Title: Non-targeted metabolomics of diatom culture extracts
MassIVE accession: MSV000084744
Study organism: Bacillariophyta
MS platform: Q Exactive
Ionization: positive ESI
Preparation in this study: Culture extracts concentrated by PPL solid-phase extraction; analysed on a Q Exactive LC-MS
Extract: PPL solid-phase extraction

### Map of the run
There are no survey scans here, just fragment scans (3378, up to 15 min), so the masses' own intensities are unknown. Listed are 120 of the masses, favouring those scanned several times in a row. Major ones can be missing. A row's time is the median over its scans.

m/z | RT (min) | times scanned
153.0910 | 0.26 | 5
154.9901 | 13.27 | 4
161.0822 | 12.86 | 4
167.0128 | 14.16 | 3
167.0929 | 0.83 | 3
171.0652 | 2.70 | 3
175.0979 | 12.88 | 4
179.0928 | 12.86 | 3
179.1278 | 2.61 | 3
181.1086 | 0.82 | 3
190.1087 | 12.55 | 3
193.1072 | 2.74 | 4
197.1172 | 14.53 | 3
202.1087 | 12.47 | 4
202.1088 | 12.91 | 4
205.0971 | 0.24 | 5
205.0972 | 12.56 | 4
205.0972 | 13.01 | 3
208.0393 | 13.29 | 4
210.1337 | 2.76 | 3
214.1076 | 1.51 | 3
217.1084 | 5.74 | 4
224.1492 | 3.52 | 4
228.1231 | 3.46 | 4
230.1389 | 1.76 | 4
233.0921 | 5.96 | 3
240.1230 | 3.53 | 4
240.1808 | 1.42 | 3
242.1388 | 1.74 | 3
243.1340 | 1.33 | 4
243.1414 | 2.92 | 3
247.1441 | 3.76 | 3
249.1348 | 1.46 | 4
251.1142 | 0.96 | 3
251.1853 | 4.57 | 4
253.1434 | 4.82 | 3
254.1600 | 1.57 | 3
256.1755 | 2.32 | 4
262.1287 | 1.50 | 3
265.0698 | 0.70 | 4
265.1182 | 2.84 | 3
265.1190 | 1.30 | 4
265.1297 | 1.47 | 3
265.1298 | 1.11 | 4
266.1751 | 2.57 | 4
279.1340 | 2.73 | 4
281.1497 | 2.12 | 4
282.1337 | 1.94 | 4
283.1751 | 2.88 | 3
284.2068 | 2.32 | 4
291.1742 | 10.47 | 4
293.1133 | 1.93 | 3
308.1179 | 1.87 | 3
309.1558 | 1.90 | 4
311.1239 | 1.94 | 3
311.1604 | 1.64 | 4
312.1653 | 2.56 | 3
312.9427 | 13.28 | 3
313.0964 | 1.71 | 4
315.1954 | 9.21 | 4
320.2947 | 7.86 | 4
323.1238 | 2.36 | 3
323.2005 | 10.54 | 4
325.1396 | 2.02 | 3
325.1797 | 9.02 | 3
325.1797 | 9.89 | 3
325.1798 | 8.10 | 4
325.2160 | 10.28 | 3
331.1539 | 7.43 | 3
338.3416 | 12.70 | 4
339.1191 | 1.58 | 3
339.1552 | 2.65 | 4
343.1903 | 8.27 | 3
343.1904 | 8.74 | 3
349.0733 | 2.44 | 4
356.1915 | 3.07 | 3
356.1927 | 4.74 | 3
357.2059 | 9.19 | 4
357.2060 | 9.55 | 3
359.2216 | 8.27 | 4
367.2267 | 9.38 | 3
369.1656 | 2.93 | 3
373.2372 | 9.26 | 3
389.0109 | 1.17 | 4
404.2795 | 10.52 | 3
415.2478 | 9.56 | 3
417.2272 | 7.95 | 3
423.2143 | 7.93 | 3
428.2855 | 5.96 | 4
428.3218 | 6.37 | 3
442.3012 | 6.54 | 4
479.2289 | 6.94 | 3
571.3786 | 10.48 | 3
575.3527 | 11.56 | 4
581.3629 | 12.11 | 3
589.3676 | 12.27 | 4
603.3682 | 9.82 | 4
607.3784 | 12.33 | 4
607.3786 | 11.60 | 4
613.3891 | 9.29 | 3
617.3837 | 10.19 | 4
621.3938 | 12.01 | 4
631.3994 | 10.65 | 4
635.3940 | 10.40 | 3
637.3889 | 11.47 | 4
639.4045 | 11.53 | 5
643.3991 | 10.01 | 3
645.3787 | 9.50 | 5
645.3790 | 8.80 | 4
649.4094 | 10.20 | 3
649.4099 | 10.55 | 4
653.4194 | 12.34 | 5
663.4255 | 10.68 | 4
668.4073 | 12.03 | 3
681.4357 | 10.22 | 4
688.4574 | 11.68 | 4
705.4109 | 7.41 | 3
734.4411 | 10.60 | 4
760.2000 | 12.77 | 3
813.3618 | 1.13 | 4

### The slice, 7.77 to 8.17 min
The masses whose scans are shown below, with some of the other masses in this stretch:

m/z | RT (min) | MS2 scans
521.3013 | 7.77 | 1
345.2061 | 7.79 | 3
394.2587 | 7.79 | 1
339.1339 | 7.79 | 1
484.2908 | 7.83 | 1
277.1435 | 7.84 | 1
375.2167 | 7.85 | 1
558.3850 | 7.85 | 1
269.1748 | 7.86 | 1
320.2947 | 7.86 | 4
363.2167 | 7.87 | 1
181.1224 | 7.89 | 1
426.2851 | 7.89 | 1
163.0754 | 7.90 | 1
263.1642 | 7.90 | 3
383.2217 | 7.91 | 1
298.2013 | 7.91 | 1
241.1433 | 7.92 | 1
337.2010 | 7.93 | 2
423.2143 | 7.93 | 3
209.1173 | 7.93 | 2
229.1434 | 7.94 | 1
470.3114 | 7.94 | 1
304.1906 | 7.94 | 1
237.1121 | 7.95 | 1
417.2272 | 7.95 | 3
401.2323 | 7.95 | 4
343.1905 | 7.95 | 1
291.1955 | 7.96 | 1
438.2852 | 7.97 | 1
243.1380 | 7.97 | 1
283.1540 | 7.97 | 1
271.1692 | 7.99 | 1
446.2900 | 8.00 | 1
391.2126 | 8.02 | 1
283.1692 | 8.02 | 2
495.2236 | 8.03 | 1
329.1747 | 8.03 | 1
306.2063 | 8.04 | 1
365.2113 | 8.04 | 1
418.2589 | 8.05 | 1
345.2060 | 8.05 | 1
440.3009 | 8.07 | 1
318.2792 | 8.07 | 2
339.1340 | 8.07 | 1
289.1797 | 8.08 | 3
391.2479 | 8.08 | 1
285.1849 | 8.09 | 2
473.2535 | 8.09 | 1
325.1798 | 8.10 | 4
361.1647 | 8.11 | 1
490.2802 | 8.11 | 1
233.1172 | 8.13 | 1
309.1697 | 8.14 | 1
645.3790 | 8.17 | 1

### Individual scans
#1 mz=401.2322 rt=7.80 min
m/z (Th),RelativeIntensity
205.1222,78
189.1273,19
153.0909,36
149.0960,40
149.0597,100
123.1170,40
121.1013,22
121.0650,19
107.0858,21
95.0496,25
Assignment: Ion formula C24H33O5+; adduct and structure open.
Assigned peaks: 95.0496 C6H7O+; 107.0858 C8H11+; 121.0650 C8H9O+; 123.1170 C9H15+; 149.0597 C9H9O2+; 153.0909 C9H13O2+; 189.1273 C13H17O+; 205.1222 C13H17O2+

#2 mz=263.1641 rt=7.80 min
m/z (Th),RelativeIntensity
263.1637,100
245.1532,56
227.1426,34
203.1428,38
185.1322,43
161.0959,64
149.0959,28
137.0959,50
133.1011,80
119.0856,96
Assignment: Ion formula C16H23O3+; adduct and structure open.
Assigned peaks: 119.0856 C9H11+; 137.0959 C9H13O+; 161.0959 C11H13O+; 185.1322 C14H17+ loss of C2H6O3; 203.1428 C14H19O+ loss of C2H4O2; 227.1426 C16H19O+ loss of 2 H2O; 245.1532 C16H21O2+ loss of H2O; 263.1637 precursor

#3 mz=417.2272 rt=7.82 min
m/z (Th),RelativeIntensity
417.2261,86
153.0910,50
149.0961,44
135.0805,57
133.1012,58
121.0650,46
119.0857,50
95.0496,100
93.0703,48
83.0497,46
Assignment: Ion formula C24H33O6+; adduct and structure open.
Assigned peaks: 83.0497 C5H7O+; 93.0703 C7H9+; 95.0496 C6H7O+; 119.0857 C9H11+; 121.0650 C8H9O+; 153.0910 C9H13O2+; 417.2261 precursor

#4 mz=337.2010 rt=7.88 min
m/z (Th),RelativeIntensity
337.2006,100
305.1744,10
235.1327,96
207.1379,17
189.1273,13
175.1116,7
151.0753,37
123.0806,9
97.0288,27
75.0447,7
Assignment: Ion formula C19H29O5+; adduct and structure open.
Assigned peaks: 75.0447 C3H7O2+; 97.0288 C5H5O2+; 151.0753 C9H11O2+; 175.1116 C12H15O+; 189.1273 C13H17O+; 207.1379 C13H19O2+; 235.1327 C14H19O3+; 305.1744 C18H25O4+ loss of CH4O; 337.2006 precursor

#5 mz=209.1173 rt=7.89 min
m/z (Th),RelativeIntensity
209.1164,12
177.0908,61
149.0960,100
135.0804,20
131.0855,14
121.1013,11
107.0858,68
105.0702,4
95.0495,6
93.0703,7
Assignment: Ion formula C12H17O3+; adduct and structure open.
Assigned peaks: 93.0703 C7H9+; 95.0495 C6H7O+; 105.0702 C8H9+; 107.0858 C8H11+; 131.0855 C10H11+ loss of C2H6O3; 177.0908 C11H13O2+ loss of CH4O; 209.1164 precursor

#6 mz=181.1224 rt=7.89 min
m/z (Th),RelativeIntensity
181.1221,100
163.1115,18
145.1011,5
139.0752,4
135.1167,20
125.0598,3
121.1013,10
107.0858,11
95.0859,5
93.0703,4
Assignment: [M+H]+, C11H16O2, C12(C)CCCC(C)(C)C1=CC(=O)O2, Dihydroactinidiolide [level 2]. Belongs to Benzofurans.
Assigned peaks: 93.0703 C7H9+ loss of C4H8O2; 95.0859 C7H11+ loss of C4H6O2; 107.0858 C8H11+ loss of C3H6O2; 125.0598 C7H9O2+ loss of C4H8; 135.1167 C10H15+ loss of CH2O2; 139.0752 C8H11O2+ loss of C3H6; 163.1115 C11H15O+ loss of H2O; 181.1221 precursor

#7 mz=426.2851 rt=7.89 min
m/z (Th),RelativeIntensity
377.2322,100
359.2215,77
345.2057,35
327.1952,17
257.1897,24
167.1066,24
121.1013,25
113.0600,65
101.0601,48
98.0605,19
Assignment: Best ion formula, uncertain: C23H40NO6+.
Assigned peaks: 101.0601 C5H9O2+; 113.0600 C6H9O2+; 167.1066 C10H15O2+; 327.1952 C21H27O3+; 345.2057 C21H29O4+; 359.2215 C22H31O4+; 377.2322 C22H33O5+

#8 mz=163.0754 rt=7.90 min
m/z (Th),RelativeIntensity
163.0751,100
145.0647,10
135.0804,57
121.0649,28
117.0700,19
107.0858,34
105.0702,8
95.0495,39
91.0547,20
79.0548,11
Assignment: Ion formula C10H11O2+; adduct and structure open.
Assigned peaks: 79.0548 C6H7+ loss of C4H4O2; 91.0547 C7H7+ loss of C3H4O2; 95.0495 C6H7O+ loss of C4H4O; 105.0702 C8H9+ loss of C2H2O2; 107.0858 C8H11+ loss of C2O2; 117.0700 C9H9+ loss of CH2O2; 121.0649 C8H9O+ loss of C2H2O; 145.0647 C10H9O+ loss of H2O; 163.0751 precursor

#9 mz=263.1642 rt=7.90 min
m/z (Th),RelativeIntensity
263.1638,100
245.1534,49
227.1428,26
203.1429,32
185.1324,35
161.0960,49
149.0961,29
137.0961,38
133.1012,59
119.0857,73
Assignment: Ion formula C16H23O3+; adduct and structure open.
Assigned peaks: 119.0857 C9H11+; 137.0961 C9H13O+; 161.0960 C11H13O+; 185.1324 C14H17+ loss of C2H6O3; 203.1429 C14H19O+ loss of C2H4O2; 227.1428 C16H19O+ loss of 2 H2O; 245.1534 C16H21O2+ loss of H2O; 263.1638 precursor

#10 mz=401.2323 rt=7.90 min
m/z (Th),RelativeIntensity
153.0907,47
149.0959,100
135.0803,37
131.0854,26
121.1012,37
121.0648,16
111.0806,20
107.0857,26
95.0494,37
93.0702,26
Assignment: Ion formula C24H33O5+; adduct and structure open.
Assigned peaks: 93.0702 C7H9+; 95.0494 C6H7O+; 107.0857 C8H11+; 111.0806 C7H11O+; 121.0648 C8H9O+; 131.0854 C10H11+; 153.0907 C9H13O2+

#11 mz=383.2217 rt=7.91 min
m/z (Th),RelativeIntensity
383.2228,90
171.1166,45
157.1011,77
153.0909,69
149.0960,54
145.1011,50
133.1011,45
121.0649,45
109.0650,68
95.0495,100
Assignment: Ion formula C24H31O4+; adduct and structure open.
Assigned peaks: 95.0495 C6H7O+; 109.0650 C7H9O+; 121.0649 C8H9O+; 153.0909 C9H13O2+; 157.1011 C12H13+; 171.1166 C13H15+; 383.2228 precursor

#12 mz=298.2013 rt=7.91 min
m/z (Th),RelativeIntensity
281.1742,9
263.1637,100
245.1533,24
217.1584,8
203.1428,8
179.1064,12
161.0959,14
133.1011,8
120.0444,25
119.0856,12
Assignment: Ion formula C16H28NO4+; adduct and structure open.
Assigned peaks: 119.0856 C9H11+; 161.0959 C11H13O+; 179.1064 C11H15O2+; 203.1428 C14H19O+; 217.1584 C15H21O+; 245.1533 C16H21O2+ loss of 2 H2O + NH3; 263.1637 C16H23O3+ loss of H2O + NH3; 281.1742 C16H25O4+ loss of NH3

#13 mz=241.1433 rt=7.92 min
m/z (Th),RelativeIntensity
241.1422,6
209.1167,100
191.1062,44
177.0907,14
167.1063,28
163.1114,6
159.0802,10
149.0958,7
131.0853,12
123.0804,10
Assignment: C13H21O4+; most likely C13H20O4 as [M+H]+. No structure assigned.
Assigned peaks: 131.0853 C10H11+; 159.0802 C11H11O+; 163.1114 C11H15O+ loss of C2H6O3; 167.1063 C10H15O2+ loss of C3H6O2; 177.0907 C11H13O2+; 191.1062 C12H15O2+; 209.1167 C12H17O3+ loss of CH4O; 241.1422 precursor

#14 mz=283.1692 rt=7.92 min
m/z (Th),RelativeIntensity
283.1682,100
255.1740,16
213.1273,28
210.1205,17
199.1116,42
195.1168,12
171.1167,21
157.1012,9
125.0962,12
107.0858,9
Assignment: Ion formula C19H23O2+; adduct and structure open.
Assigned peaks: 107.0858 C8H11+; 125.0962 C8H13O+; 157.1012 C12H13+; 171.1167 C13H15+; 195.1168 C15H15+ loss of C4H8O2; 199.1116 C14H15O+ loss of C5H8O; 213.1273 C15H17O+ loss of C4H6O; 255.1740 C18H23O+ loss of CO; 283.1682 precursor

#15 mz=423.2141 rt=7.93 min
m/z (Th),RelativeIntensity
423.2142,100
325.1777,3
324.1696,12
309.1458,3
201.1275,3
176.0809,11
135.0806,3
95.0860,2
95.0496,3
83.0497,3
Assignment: C24H32NaO5+; most likely C24H32O5 as [M+Na]+. No structure assigned.
Assigned peaks: 83.0497 C5H7O+; 95.0496 C6H7O+; 95.0860 C7H11+; 201.1275 C14H17O+; 309.1458 C18H22NaO3+; 324.1696 C19H25NaO3+•; 325.1777 C19H26NaO3+ loss of C5H6O2; 423.2142 precursor

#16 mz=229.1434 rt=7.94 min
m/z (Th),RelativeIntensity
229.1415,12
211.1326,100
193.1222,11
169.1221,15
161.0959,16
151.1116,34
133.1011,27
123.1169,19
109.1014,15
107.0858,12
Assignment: C12H21O4+; most likely C12H20O4 as [M+H]+. No structure assigned.
Assigned peaks: 107.0858 C8H11+; 109.1014 C8H13+; 123.1169 C9H15+; 151.1116 C10H15O+ loss of C2H6O3; 161.0959 C11H13O+; 169.1221 C10H17O2+ loss of C2H4O2; 193.1222 C12H17O2+ loss of 2 H2O; 211.1326 C12H19O3+ loss of H2O; 229.1415 precursor

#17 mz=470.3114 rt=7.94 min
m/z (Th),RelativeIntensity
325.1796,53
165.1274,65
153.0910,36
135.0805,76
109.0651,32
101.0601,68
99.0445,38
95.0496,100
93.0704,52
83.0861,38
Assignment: C25H44NO7+; most likely C25H40O7 as [M+NH4]+. No structure assigned.
Assigned peaks: 83.0861 C6H11+; 93.0704 C7H9+; 95.0496 C6H7O+; 99.0445 C5H7O2+; 101.0601 C5H9O2+; 109.0651 C7H9O+; 153.0910 C9H13O2+; 165.1274 C11H17O+

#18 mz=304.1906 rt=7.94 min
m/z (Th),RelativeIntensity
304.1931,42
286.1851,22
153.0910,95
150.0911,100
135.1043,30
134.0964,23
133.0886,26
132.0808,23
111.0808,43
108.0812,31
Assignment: Ion formula C18H26NO3+; adduct and structure open.
Assigned peaks: 108.0812 C7H10N+; 111.0808 C7H11O+; 132.0808 C9H10N+; 134.0964 C9H12N+; 135.1043 C9H13N+•; 150.0911 C9H12NO+; 153.0910 C9H13O2+; 304.1931 precursor

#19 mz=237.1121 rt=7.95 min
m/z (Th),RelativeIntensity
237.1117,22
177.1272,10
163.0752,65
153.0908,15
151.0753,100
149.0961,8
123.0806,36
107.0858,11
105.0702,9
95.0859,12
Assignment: Ion formula C13H17O4+; adduct and structure open.
Assigned peaks: 95.0859 C7H11+; 105.0702 C8H9+; 107.0858 C8H11+; 151.0753 C9H11O2+ loss of C4H6O2; 153.0908 C9H13O2+ loss of C4H4O2; 163.0752 C10H11O2+ loss of C3H6O2; 237.1117 precursor

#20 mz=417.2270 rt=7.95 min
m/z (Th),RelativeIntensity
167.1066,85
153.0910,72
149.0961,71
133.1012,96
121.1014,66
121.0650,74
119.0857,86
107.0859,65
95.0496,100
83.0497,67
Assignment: C24H33O6+; most likely C24H32O6 as [M+H]+. No structure assigned.
Assigned peaks: 83.0497 C5H7O+; 95.0496 C6H7O+; 107.0859 C8H11+; 119.0857 C9H11+; 121.0650 C8H9O+; 153.0910 C9H13O2+; 167.1066 C10H15O2+

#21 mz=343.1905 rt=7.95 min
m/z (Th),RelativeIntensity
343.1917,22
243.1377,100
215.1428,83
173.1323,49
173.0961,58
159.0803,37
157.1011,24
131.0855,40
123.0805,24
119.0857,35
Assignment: Ion formula C21H27O4+; adduct and structure open.
Assigned peaks: 119.0857 C9H11+; 131.0855 C10H11+; 157.1011 C12H13+; 159.0803 C11H11O+; 173.0961 C12H13O+; 173.1323 C13H17+; 215.1428 C15H19O+; 243.1377 C16H19O2+; 343.1917 precursor

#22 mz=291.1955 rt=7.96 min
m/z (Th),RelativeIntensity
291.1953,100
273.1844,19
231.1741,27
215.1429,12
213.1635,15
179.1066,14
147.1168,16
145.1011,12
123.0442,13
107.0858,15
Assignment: Ion formula C18H27O3+; adduct and structure open.
Assigned peaks: 107.0858 C8H11+; 123.0442 C7H7O2+; 147.1168 C11H15+; 179.1066 C11H15O2+; 213.1635 C16H21+ loss of C2H6O3; 215.1429 C15H19O+ loss of C3H8O2; 231.1741 C16H23O+ loss of C2H4O2; 273.1844 C18H25O2+ loss of H2O; 291.1953 precursor

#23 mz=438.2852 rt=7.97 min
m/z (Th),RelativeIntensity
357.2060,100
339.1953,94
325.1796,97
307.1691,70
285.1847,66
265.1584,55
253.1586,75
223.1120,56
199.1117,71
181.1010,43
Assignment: Ion formula C24H40NO6+; adduct and structure open.
Assigned peaks: 181.1010 C14H13+; 199.1117 C14H15O+; 223.1120 C16H15O+; 307.1691 C21H23O2+; 325.1796 C21H25O3+; 339.1953 C22H27O3+; 357.2060 C22H29O4+

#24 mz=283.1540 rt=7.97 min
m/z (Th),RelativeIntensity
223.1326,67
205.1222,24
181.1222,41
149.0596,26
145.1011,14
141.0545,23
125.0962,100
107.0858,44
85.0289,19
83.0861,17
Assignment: C15H23O5+; most likely C15H22O5 as [M+H]+. No structure assigned.
Assigned peaks: 83.0861 C6H11+; 85.0289 C4H5O2+; 107.0858 C8H11+; 125.0962 C8H13O+; 141.0545 C7H9O3+; 149.0596 C9H9O2+; 181.1222 C11H17O2+; 205.1222 C13H17O2+ loss of C2H6O3; 223.1326 C13H19O3+ loss of C2H4O2

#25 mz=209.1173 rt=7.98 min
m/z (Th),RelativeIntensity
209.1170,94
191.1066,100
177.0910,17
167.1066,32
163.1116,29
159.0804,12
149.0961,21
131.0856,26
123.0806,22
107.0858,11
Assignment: Ion formula C12H17O3+; adduct and structure open.
Assigned peaks: 107.0858 C8H11+; 131.0856 C10H11+ loss of C2H6O3; 159.0804 C11H11O+; 163.1116 C11H15O+ loss of CH2O2; 167.1066 C10H15O2+ loss of C2H2O; 177.0910 C11H13O2+ loss of CH4O; 191.1066 C12H15O2+ loss of H2O; 209.1170 precursor

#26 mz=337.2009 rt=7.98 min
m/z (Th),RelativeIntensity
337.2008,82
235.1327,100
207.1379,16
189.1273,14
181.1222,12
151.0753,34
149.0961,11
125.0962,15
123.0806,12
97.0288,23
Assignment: Ion formula C19H29O5+; adduct and structure open.
Assigned peaks: 97.0288 C5H5O2+; 125.0962 C8H13O+; 151.0753 C9H11O2+; 181.1222 C11H17O2+; 189.1273 C13H17O+; 207.1379 C13H19O2+; 235.1327 C14H19O3+; 337.2008 precursor

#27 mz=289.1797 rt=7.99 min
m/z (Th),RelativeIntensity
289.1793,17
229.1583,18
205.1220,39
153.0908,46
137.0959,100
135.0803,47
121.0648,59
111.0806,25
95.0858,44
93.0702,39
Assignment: Ion formula C18H25O3+; adduct and structure open.
Assigned peaks: 93.0702 C7H9+; 95.0858 C7H11+; 111.0806 C7H11O+; 121.0648 C8H9O+; 137.0959 C9H13O+; 153.0908 C9H13O2+; 205.1220 C13H17O2+ loss of C5H8O; 229.1583 C16H21O+ loss of C2H4O2; 289.1793 precursor

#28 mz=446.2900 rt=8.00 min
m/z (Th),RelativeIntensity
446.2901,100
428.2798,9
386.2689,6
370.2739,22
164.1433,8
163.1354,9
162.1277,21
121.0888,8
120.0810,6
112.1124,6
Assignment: Ion formula C26H40NO5+; adduct and structure open.
Assigned peaks: 112.1124 C7H14N+; 120.0810 C8H10N+; 162.1277 C11H16N+; 163.1354 C11H17N+•; 164.1433 C11H18N+; 370.2739 C24H36NO2+ loss of C2H4O3; 386.2689 C24H36NO3+ loss of C2H4O2; 428.2798 C26H38NO4+ loss of H2O; 446.2901 precursor

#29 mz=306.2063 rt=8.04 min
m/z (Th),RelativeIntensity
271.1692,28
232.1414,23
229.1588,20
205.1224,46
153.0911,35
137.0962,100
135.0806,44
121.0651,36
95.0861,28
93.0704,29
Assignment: Ion formula C18H28NO3+; adduct and structure open.
Assigned peaks: 93.0704 C7H9+; 95.0861 C7H11+; 121.0651 C8H9O+; 137.0962 C9H13O+; 153.0911 C9H13O2+; 205.1224 C13H17O2+; 229.1588 C16H21O+ loss of C2H7NO2; 271.1692 C18H23O2+ loss of H2O + NH3

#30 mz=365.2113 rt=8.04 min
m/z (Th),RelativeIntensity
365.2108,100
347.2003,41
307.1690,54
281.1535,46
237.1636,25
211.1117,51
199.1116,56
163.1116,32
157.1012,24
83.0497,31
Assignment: Ion formula C24H29O3+; adduct and structure open.
Assigned peaks: 83.0497 C5H7O+; 157.1012 C12H13+; 163.1116 C11H15O+; 199.1116 C14H15O+; 211.1117 C15H15O+; 237.1636 C18H21+; 281.1535 C19H21O2+ loss of C5H8O; 307.1690 C21H23O2+ loss of C3H6O; 347.2003 C24H27O2+ loss of H2O; 365.2108 precursor

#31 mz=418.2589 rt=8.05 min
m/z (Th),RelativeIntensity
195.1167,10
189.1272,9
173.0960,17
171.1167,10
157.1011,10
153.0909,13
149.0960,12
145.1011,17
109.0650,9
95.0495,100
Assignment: Ion formula C24H36NO5+; adduct and structure open.
Assigned peaks: 95.0495 C6H7O+; 109.0650 C7H9O+; 153.0909 C9H13O2+; 157.1011 C12H13+; 171.1167 C13H15+; 173.0960 C12H13O+; 189.1272 C13H17O+; 195.1167 C15H15+

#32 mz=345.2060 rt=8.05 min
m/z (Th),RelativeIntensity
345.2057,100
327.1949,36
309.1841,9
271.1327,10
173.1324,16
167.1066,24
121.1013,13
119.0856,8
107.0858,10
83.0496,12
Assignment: Ion formula C21H29O4+; adduct and structure open.
Assigned peaks: 83.0496 C5H7O+; 107.0858 C8H11+; 119.0856 C9H11+; 167.1066 C10H15O2+; 173.1324 C13H17+; 271.1327 C17H19O3+ loss of C4H10O; 327.1949 C21H27O3+ loss of H2O; 345.2057 precursor

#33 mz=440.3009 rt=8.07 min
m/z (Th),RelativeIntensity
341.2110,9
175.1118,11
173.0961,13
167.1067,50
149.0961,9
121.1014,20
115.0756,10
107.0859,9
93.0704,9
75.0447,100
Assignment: C24H42NO6+; most likely C24H38O6 as [M+NH4]+. No structure assigned.
Assigned peaks: 75.0447 C3H7O2+; 93.0704 C7H9+; 107.0859 C8H11+; 115.0756 C6H11O2+; 167.1067 C10H15O2+; 173.0961 C12H13O+; 175.1118 C12H15O+; 341.2110 C22H29O3+

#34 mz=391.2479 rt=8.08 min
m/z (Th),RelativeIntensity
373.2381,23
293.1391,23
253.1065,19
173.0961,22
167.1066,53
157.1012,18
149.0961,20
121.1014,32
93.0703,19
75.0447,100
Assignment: Ion formula C23H35O5+; adduct and structure open.
Assigned peaks: 75.0447 C3H7O2+; 93.0703 C7H9+; 157.1012 C12H13+; 167.1066 C10H15O2+; 173.0961 C12H13O+; 253.1065 C13H17O5+; 293.1391 C16H21O5+ loss of C7H14; 373.2381 C23H33O4+ loss of H2O

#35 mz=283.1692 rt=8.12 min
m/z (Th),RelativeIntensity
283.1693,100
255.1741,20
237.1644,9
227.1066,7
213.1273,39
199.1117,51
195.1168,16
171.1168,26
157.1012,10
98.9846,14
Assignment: Ion formula C19H23O2+; adduct and structure open.
Assigned peaks: 157.1012 C12H13+; 171.1168 C13H15+; 195.1168 C15H15+ loss of C4H8O2; 199.1117 C14H15O+ loss of C5H8O; 213.1273 C15H17O+ loss of C4H6O; 227.1066 C15H15O2+ loss of C4H8; 237.1644 C18H21+ loss of CH2O2; 255.1741 C18H23O+ loss of CO; 283.1693 precursor

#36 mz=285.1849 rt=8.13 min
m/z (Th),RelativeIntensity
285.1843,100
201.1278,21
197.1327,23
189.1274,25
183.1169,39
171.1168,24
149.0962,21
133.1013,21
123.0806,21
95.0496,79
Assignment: Ion formula C19H25O2+; adduct and structure open.
Assigned peaks: 95.0496 C6H7O+; 171.1168 C13H15+; 183.1169 C14H15+; 189.1274 C13H17O+ loss of C6H8O; 197.1327 C15H17+ loss of C4H8O2; 201.1278 C14H17O+ loss of C5H8O; 285.1843 precursor

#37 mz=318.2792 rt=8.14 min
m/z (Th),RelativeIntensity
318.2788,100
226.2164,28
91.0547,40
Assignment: C21H36NO+; most likely C21H36NO as [M]+. No structure assigned. Class: Benzene and substituted derivatives.
Ranked candidates for C21H36NO [M]+: CC(=O)CCCCCCCCCC[N+](C)(C)Cc1ccccc1 (in silico) (23%); not listed (77%)
Assigned peaks: 91.0547 C7H7+; 226.2164 C14H28NO+ loss of C7H8; 318.2788 precursor

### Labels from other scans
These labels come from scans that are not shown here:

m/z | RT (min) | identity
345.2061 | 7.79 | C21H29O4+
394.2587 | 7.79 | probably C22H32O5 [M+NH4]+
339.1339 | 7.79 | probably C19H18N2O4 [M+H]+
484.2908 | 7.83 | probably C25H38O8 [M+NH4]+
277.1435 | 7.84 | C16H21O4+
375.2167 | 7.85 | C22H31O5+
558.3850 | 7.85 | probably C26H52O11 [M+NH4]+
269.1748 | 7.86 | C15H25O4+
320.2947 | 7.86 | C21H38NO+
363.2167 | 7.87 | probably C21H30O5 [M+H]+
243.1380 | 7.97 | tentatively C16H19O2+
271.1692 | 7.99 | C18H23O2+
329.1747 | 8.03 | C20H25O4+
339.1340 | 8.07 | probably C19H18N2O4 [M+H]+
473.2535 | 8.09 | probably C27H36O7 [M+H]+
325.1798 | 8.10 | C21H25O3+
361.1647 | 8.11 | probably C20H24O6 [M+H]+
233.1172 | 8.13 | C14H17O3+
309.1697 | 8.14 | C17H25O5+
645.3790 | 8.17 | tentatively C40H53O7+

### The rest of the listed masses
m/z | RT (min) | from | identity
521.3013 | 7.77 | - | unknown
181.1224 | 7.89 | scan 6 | putatively Dihydroactinidiolide, C11H16O2 [M+H]+
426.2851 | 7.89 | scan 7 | tentatively C23H40NO6+
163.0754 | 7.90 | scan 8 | C10H11O2+
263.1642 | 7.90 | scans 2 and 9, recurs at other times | C16H23O3+ (perhaps background, or a peak's tail)
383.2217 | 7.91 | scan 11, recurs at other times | C24H31O4+ (perhaps background, or a peak's tail)
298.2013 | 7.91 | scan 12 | C16H28NO4+
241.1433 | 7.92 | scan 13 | probably C13H20O4 [M+H]+
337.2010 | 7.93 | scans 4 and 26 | C19H29O5+
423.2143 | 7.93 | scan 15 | probably C24H32O5 [M+Na]+
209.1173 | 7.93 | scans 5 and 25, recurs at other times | C12H17O3+ (perhaps background, or a peak's tail)
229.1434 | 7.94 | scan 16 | probably C12H20O4 [M+H]+
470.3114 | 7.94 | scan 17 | probably C25H40O7 [M+NH4]+
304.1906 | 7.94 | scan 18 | C18H26NO3+
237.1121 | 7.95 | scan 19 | C13H17O4+
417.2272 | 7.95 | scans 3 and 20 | probably C24H32O6 [M+H]+
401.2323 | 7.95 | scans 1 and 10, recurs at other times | C24H33O5+ (perhaps background, or a peak's tail)
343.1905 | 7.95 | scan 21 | C21H27O4+
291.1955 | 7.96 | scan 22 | C18H27O3+
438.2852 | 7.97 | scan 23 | C24H40NO6+
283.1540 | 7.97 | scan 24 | probably C15H22O5 [M+H]+
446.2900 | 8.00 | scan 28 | C26H40NO5+
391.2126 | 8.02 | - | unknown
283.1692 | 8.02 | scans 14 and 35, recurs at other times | C19H23O2+ (perhaps background, or a peak's tail)
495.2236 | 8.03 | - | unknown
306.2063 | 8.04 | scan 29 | C18H28NO3+
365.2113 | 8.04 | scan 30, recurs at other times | C24H29O3+ (perhaps background, or a peak's tail)
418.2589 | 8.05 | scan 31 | C24H36NO5+
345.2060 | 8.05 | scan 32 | C21H29O4+
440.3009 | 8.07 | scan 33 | probably C24H38O6 [M+NH4]+
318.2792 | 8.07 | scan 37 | probably C21H36NO [M]+
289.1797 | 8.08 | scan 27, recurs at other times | C18H25O3+ (perhaps background, or a peak's tail)
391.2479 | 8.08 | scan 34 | C23H35O5+
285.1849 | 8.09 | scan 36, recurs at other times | C19H25O2+ (perhaps background, or a peak's tail)
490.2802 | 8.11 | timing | probably [M+NH4]+ of the molecule that gives 473.2535 (C27H36O7)

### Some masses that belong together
- At 8.09 min, 2 masses probably come from one molecule, C27H36O7: 473.2535 [M+H]+ and 490.2802 [M+NH4]+.